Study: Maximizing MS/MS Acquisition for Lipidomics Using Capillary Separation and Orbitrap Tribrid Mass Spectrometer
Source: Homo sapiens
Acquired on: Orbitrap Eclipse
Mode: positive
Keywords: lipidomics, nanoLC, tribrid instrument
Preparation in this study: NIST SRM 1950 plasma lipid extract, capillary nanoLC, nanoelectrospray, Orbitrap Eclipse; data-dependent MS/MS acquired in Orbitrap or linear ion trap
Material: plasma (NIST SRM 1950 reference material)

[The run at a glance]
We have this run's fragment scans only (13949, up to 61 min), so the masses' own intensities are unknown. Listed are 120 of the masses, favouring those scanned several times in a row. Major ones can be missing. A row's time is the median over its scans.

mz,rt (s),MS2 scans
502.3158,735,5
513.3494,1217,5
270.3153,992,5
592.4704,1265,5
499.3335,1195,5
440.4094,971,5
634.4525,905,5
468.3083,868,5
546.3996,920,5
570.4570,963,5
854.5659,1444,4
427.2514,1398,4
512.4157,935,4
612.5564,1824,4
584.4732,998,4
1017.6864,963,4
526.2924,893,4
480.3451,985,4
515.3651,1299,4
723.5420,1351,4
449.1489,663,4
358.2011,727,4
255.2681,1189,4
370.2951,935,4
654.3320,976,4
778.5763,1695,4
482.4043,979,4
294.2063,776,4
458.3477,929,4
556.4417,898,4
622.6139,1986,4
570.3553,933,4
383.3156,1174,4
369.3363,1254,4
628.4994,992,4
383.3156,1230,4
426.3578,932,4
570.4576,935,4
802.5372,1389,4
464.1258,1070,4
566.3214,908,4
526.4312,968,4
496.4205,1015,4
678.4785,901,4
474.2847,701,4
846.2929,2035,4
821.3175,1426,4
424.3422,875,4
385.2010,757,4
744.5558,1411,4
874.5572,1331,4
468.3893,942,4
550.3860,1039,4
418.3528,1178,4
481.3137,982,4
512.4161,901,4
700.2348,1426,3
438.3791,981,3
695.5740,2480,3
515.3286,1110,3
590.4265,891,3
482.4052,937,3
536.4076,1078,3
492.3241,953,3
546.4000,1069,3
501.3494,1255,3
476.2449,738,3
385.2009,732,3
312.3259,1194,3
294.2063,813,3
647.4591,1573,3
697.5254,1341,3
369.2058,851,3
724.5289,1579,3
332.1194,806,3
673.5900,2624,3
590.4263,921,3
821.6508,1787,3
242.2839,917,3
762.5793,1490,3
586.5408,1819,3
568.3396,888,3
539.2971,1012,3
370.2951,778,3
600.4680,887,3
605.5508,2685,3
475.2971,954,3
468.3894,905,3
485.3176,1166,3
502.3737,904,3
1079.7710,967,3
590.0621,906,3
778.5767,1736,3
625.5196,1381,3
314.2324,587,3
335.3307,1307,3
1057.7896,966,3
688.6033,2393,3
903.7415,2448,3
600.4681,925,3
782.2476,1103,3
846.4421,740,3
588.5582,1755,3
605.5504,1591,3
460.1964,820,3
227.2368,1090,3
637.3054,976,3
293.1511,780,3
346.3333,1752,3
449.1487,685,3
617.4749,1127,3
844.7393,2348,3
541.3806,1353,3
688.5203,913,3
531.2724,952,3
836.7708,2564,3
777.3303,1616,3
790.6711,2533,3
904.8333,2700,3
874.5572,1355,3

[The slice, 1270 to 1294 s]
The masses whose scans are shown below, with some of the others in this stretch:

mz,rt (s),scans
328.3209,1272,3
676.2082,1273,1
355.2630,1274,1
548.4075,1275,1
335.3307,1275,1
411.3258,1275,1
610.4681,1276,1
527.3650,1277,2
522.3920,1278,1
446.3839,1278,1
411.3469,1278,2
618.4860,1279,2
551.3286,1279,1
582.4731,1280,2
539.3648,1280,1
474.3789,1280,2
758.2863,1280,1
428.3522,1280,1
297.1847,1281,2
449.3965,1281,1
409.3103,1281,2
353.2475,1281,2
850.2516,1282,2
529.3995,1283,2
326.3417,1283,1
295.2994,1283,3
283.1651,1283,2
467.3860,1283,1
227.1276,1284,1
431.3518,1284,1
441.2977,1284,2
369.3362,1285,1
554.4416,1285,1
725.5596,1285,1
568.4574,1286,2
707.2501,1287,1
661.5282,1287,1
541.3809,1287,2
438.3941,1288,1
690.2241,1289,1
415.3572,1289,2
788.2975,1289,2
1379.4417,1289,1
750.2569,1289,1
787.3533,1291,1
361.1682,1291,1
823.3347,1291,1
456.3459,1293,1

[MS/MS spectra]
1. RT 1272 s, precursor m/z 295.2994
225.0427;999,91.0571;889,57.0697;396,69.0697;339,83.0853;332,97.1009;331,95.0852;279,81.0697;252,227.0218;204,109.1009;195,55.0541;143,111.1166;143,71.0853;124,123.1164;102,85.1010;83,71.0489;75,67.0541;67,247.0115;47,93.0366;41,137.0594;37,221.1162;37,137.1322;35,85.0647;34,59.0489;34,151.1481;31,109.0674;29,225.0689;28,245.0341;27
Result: Ion C20H39O+, likely [M+H]+ of C20H38O; structure open.
Fragment ions:
  m/z 55.0541 C4H7+
  m/z 57.0697 C4H9+
  m/z 67.0541 C5H7+
  m/z 69.0697 C5H9+
  m/z 71.0489 C4H7O+
  m/z 71.0853 C5H11+
  m/z 81.0697 C6H9+
  m/z 83.0853 C6H11+
  m/z 85.1010 C6H13+
  m/z 95.0852 C7H11+
  m/z 97.1009 C7H13+
  m/z 109.1009 C8H13+
  m/z 111.1166 C8H15+
  m/z 123.1164 C9H15+

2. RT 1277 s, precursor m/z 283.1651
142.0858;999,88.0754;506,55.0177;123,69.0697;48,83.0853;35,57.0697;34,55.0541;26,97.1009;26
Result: Ion formula probably C14H23N2O4+.
Fragment ions:
  m/z 55.0177 C3H3O+
  m/z 69.0697 C5H9+
  m/z 88.0754 C4H10NO+
  m/z 142.0858 C7H12NO2+

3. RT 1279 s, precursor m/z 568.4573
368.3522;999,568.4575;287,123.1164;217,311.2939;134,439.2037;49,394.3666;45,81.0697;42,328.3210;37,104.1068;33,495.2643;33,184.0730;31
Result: Ion formula probably C33H62NO6+.
Fragment ions:
  m/z 81.0697 C6H9+
  m/z 123.1164 C9H15+
  m/z 311.2939 C20H39O2+
  m/z 368.3522 C23H46NO2+
  m/z 394.3666 C25H48NO2+
  m/z 568.4575 precursor

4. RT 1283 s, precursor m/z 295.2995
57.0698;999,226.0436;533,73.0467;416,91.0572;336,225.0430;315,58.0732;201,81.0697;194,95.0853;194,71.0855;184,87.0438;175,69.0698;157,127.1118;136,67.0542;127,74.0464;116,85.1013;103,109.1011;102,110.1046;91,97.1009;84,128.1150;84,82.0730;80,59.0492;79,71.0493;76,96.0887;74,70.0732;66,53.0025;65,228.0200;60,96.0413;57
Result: Ion formula probably C20H39O+. This scan alone may not settle the call.
Fragment ions:
  m/z 57.0698 C4H9+
  m/z 59.0492 C3H7O+
  m/z 67.0542 C5H7+
  m/z 69.0698 C5H9+
  m/z 71.0493 C4H7O+
  m/z 71.0855 C5H11+
  m/z 81.0697 C6H9+
  m/z 85.1013 C6H13+
  m/z 95.0853 C7H11+
  m/z 97.1009 C7H13+
  m/z 109.1011 C8H13+
  m/z 127.1118 C8H15O+

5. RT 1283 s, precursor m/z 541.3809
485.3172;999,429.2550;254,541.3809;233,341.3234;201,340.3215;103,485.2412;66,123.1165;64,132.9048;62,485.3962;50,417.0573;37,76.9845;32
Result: Ion formula probably C34H54O3P+.
Fragment ions:
  m/z 123.1165 C9H15+
  m/z 429.2550 C26H38O3P+
  m/z 485.3172 C30H46O3P+
  m/z 541.3809 precursor

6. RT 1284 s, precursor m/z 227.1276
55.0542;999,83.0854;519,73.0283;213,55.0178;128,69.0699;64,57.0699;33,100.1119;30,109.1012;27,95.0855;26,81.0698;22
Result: Ion C12H19O4+, likely [M+H]+ of C12H18O4; structure open.
Candidates for C12H18O4 [M+H]+, with the chance of each:
  1,6-Bis(acryloyloxy)hexane, C=CC(=O)OCCCCCCOC(=O)C=C 0.49
  (3-methyl-5-prop-2-enoyloxypentyl) prop-2-enoate, C=CC(=O)OCCC(C)CCOC(=O)C=C 0.07
  2-prop-2-enoyloxyhexyl prop-2-enoate, C=CC(=O)OCC(CCCC)OC(=O)C=C 0.04
  5-prop-2-enoyloxyhexyl prop-2-enoate, C=CC(=O)OCCCCC(C)OC(=O)C=C 0.04
  other 0.36
Fragment ions:
  m/z 55.0178 C3H3O+
  m/z 55.0542 C4H7+
  m/z 69.0699 C5H9+
  m/z 73.0283 C3H5O2+
  m/z 83.0854 C6H11+

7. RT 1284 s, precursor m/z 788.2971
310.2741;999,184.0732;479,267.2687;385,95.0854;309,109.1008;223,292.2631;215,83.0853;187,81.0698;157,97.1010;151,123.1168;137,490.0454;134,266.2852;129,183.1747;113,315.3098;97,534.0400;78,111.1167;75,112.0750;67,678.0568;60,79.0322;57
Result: Fragments with one fitting formula: 123.1168 C9H15+, 112.0750 C6H10NO+, 111.1167 C8H15+, 109.1008 C8H13+, 97.1010 C7H13+, 95.0854 C7H11+, 83.0853 C6H11+, 81.0698 C6H9+.

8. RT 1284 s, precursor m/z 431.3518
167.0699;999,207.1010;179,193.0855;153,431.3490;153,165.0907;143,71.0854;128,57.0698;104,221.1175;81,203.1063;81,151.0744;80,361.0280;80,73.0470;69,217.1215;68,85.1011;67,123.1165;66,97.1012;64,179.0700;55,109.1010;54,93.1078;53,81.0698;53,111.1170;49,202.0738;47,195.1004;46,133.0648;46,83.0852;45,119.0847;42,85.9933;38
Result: Ion C28H47O3+, likely [M+H]+ of C28H46O3; structure open.
Candidates for C28H46O3 [M+H]+, with the chance of each:
  CC(=CCC1=C(O)C(C)=C(C)C(=O)C1=O)CCCC(C)CCCC(C)CCCC(C)C 0.25
  CC1=C(C)C2=C(CCC(C)(CCCC(C)CCCC(C)CCCC(C)C)O2)C(=O)C1=O 0.19
  2-hexadecyl-2,7,8-trimethyl-3,4-dihydrochromene-5,6-dione, CCCCCCCCCCCCCCCCC1(C)CCC2=C(O1)C(C)=C(C)C(=O)C2=O 0.03
  other 0.53
Fragment ions:
  m/z 57.0698 C4H9+
  m/z 71.0854 C5H11+
  m/z 81.0698 C6H9+
  m/z 83.0852 C6H11+
  m/z 85.1011 C6H13+
  m/z 97.1012 C7H13+
  m/z 109.1010 C8H13+
  m/z 111.1170 C8H15+
  m/z 119.0847 C9H11+
  m/z 123.1165 C9H15+
  m/z 133.0648 C9H9O+
  m/z 151.0744 C9H11O2+
  m/z 165.0907 C10H13O2+
  m/z 167.0699 C9H11O3+
  m/z 179.0700 C10H11O3+
  m/z 193.0855 C11H13O3+
  m/z 195.1004 C11H15O3+
  m/z 203.1063 C13H15O2+
  m/z 207.1010 C12H15O3+
  m/z 217.1215 C14H17O2+
  m/z 221.1175 C13H17O3+
  m/z 431.3490 precursor

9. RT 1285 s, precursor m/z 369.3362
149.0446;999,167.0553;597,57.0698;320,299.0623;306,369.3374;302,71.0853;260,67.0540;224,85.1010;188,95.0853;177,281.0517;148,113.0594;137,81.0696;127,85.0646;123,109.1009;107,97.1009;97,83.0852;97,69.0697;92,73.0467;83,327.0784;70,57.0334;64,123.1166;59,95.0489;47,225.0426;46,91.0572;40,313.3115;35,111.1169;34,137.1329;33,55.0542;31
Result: Fragments with one fitting formula: 123.1166 C9H15+, 113.0594 C6H9O2+, 109.1009 C8H13+, 97.1009 C7H13+, 95.0853 C7H11+, 85.1010 C6H13+, 85.0646 C5H9O+, 83.0852 C6H11+, 81.0696 C6H9+, 71.0853 C5H11+, 69.0697 C5H9+, 67.0540 C5H7+, 57.0698 C4H9+, 57.0334 C3H5O+.

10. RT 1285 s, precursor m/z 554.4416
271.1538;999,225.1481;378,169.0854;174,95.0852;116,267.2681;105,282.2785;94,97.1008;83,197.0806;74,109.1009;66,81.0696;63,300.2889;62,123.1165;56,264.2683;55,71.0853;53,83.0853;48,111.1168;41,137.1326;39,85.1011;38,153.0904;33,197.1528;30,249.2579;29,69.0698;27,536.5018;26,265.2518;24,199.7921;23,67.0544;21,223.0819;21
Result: Ion C32H60NO6+, likely [M+NH4]+ of C32H56O6; structure open.
Fragment ions:
  m/z 71.0853 C5H11+
  m/z 81.0696 C6H9+
  m/z 83.0853 C6H11+
  m/z 95.0852 C7H11+
  m/z 97.1008 C7H13+
  m/z 109.1009 C8H13+
  m/z 111.1168 C8H15+
  m/z 123.1165 C9H15+
  m/z 169.0854 C9H13O3+
  m/z 197.0806 C10H13O4+
  m/z 225.1481 C13H21O3+
  m/z 264.2683 C18H34N+
  m/z 267.2681 C18H35O+
  m/z 271.1538 C14H23O5+
  m/z 282.2785 C18H36NO+
  m/z 300.2889 C18H38NO2+

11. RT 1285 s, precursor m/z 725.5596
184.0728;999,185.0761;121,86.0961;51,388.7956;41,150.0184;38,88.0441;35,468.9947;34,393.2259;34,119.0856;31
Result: Likely the lipid SM 36:4;O2 (C41H77N2O6P, [M+H]+).
Fragment ions:
  m/z 86.0961 C5H12N+
  m/z 184.0728 C5H15NO4P+

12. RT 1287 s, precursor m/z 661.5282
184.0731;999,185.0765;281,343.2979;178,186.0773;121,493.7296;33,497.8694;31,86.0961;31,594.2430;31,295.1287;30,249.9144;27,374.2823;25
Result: Lipid: SM 31:1;O2 (C36H73N2O6P, [M+H]+).
Fragment ions:
  m/z 184.0731 C5H15NO4P+
  m/z 343.2979 C24H39O+

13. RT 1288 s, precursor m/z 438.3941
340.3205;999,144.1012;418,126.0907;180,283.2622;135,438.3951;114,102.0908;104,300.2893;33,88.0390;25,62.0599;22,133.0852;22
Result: Ion formula probably C27H52NO3+.
Candidates for C27H51NO3 [M+H]+, with the chance of each:
  CCCCCCCCCCCCCCCC(=O)OCCN1C(C)(C)CC(=O)CC1(C)C (in silico) 0.13
  other 0.87
Fragment ions:
  m/z 102.0908 C5H12NO+
  m/z 126.0907 C7H12NO+
  m/z 144.1012 C7H14NO2+
  m/z 283.2622 C18H35O2+
  m/z 340.3205 C21H42NO2+
  m/z 438.3951 precursor

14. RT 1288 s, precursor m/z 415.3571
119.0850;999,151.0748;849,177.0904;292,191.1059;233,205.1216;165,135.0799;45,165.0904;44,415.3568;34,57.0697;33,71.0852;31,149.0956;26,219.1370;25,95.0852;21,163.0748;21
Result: Composition C28H47O2+; not identified further.
Fragment ions:
  m/z 119.0850 C9H11+
  m/z 135.0799 C9H11O+
  m/z 151.0748 C9H11O2+
  m/z 165.0904 C10H13O2+
  m/z 177.0904 C11H13O2+
  m/z 191.1059 C12H15O2+
  m/z 205.1216 C13H17O2+
  m/z 415.3568 precursor

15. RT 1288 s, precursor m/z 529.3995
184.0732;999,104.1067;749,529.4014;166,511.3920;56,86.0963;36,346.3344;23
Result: Level 4: C32H53N2O4+.
Fragment ions:
  m/z 104.1067 C5H14NO+
  m/z 529.4014 precursor

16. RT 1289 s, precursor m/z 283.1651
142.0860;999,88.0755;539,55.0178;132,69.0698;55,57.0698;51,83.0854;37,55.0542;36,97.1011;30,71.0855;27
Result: Ion formula probably C14H23N2O4+.
Fragment ions:
  m/z 55.0178 C3H3O+
  m/z 57.0698 C4H9+
  m/z 69.0698 C5H9+
  m/z 88.0755 C4H10NO+
  m/z 142.0860 C7H12NO2+

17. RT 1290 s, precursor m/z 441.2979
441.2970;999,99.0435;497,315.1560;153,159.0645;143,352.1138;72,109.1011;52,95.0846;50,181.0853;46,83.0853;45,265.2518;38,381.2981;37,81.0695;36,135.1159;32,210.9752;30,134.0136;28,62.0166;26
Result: Candidate ion formulas, none certain: C21H46O7P+ 0.57; C26H42NaO4+ 0.10. The first would be C21H45O7P as [M+H]+. Assuming C21H46O7P+: assigned product ions: 315.1560 C12H28O7P+, 265.2518 C18H33O+, 181.0853 C10H13O3+, 159.0645 C7H11O4+, 135.1159 C10H15+, 109.1011 C8H13+, 99.0435 C5H7O2+, 95.0846 C7H11+, 83.0853 C6H11+, 81.0695 C6H9+.

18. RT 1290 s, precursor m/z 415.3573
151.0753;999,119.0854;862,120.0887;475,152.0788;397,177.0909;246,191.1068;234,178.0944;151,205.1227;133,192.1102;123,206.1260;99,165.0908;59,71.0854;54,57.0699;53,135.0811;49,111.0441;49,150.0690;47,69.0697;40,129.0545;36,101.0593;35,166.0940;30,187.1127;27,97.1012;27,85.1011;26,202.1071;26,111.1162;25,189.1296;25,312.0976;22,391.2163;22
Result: Composition C28H47O2+; not identified further.
Candidates for C28H46O2 [M+H]+, with the chance of each:
  CC(C)=CCCC(C)CCCC(C)CCCC1(C)CCc2cc(O)c(C)c(C)c2O1 0.23
  CC(=CCCC1(C)CCc2c(C)c(O)cc(C)c2O1)CCCC(C)CCCC(C)C 0.16
  CC(=CCC1=C(C)C(=O)C=C(C)C1=O)CCCC(C)CCCC(C)CCCC(C)C 0.03
  other 0.58
Fragment ions:
  m/z 57.0699 C4H9+
  m/z 71.0854 C5H11+
  m/z 111.0441 C6H7O2+
  m/z 119.0854 C9H11+
  m/z 151.0753 C9H11O2+
  m/z 165.0908 C10H13O2+
  m/z 177.0909 C11H13O2+
  m/z 191.1068 C12H15O2+
  m/z 205.1227 C13H17O2+

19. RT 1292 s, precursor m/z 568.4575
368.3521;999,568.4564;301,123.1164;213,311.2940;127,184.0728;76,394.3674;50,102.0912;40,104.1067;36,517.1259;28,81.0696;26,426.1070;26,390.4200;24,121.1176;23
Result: Ion C33H62NO6+, likely [M+H]+ of C33H61NO6; structure open.
Candidates for C33H61NO6 [M+H]+, with the chance of each:
  CCCCCCCCCCCCCCCCCC(=O)OCCN1C(C)(C)CC(OC(=O)CCC(=O)O)CC1(C)C (in silico) 0.21
  other 0.79
Fragment ions:
  m/z 123.1164 C9H15+
  m/z 311.2940 C20H39O2+
  m/z 368.3521 C23H46NO2+
  m/z 394.3674 C25H48NO2+
  m/z 568.4564 precursor

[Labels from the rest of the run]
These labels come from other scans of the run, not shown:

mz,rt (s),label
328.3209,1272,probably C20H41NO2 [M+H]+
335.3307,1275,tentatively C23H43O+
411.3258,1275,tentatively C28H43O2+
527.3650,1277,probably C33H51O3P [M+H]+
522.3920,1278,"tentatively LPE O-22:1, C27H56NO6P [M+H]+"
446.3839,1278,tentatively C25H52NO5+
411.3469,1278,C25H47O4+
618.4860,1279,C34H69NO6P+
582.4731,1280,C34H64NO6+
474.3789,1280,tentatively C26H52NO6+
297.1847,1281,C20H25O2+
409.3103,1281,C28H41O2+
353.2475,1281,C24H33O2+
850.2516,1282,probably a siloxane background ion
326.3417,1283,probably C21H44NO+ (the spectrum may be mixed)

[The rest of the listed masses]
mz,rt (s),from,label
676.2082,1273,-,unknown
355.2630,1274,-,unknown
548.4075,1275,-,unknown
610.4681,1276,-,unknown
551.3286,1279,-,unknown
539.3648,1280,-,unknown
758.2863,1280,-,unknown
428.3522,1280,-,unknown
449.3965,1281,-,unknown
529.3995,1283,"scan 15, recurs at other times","C32H53N2O4+ (perhaps background, or a peak's tail)"
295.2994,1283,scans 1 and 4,probably C20H38O [M+H]+
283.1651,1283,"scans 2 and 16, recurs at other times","tentatively C14H23N2O4+ (perhaps background, or a peak's tail)"
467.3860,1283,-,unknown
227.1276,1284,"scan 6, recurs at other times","probably C12H18O4 [M+H]+ (perhaps background, or a peak's tail)"
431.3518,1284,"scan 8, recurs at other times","probably C28H46O3 [M+H]+ (perhaps background, or a peak's tail)"
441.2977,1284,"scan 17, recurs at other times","unknown (perhaps background, or a peak's tail)"
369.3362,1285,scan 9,unknown
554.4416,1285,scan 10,probably C32H56O6 [M+NH4]+
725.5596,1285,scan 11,"likely SM 36:4;O2, C41H77N2O6P [M+H]+"
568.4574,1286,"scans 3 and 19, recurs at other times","probably C33H61NO6 [M+H]+ (perhaps background, or a peak's tail)"
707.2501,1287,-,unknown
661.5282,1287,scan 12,"SM 31:1;O2, C36H73N2O6P [M+H]+"
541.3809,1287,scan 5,tentatively C34H54O3P+
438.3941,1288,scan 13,tentatively C27H52NO3+
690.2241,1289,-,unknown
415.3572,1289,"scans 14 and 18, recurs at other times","C28H47O2+ (perhaps background, or a peak's tail)"
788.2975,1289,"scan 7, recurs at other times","unknown (perhaps background, or a peak's tail)"
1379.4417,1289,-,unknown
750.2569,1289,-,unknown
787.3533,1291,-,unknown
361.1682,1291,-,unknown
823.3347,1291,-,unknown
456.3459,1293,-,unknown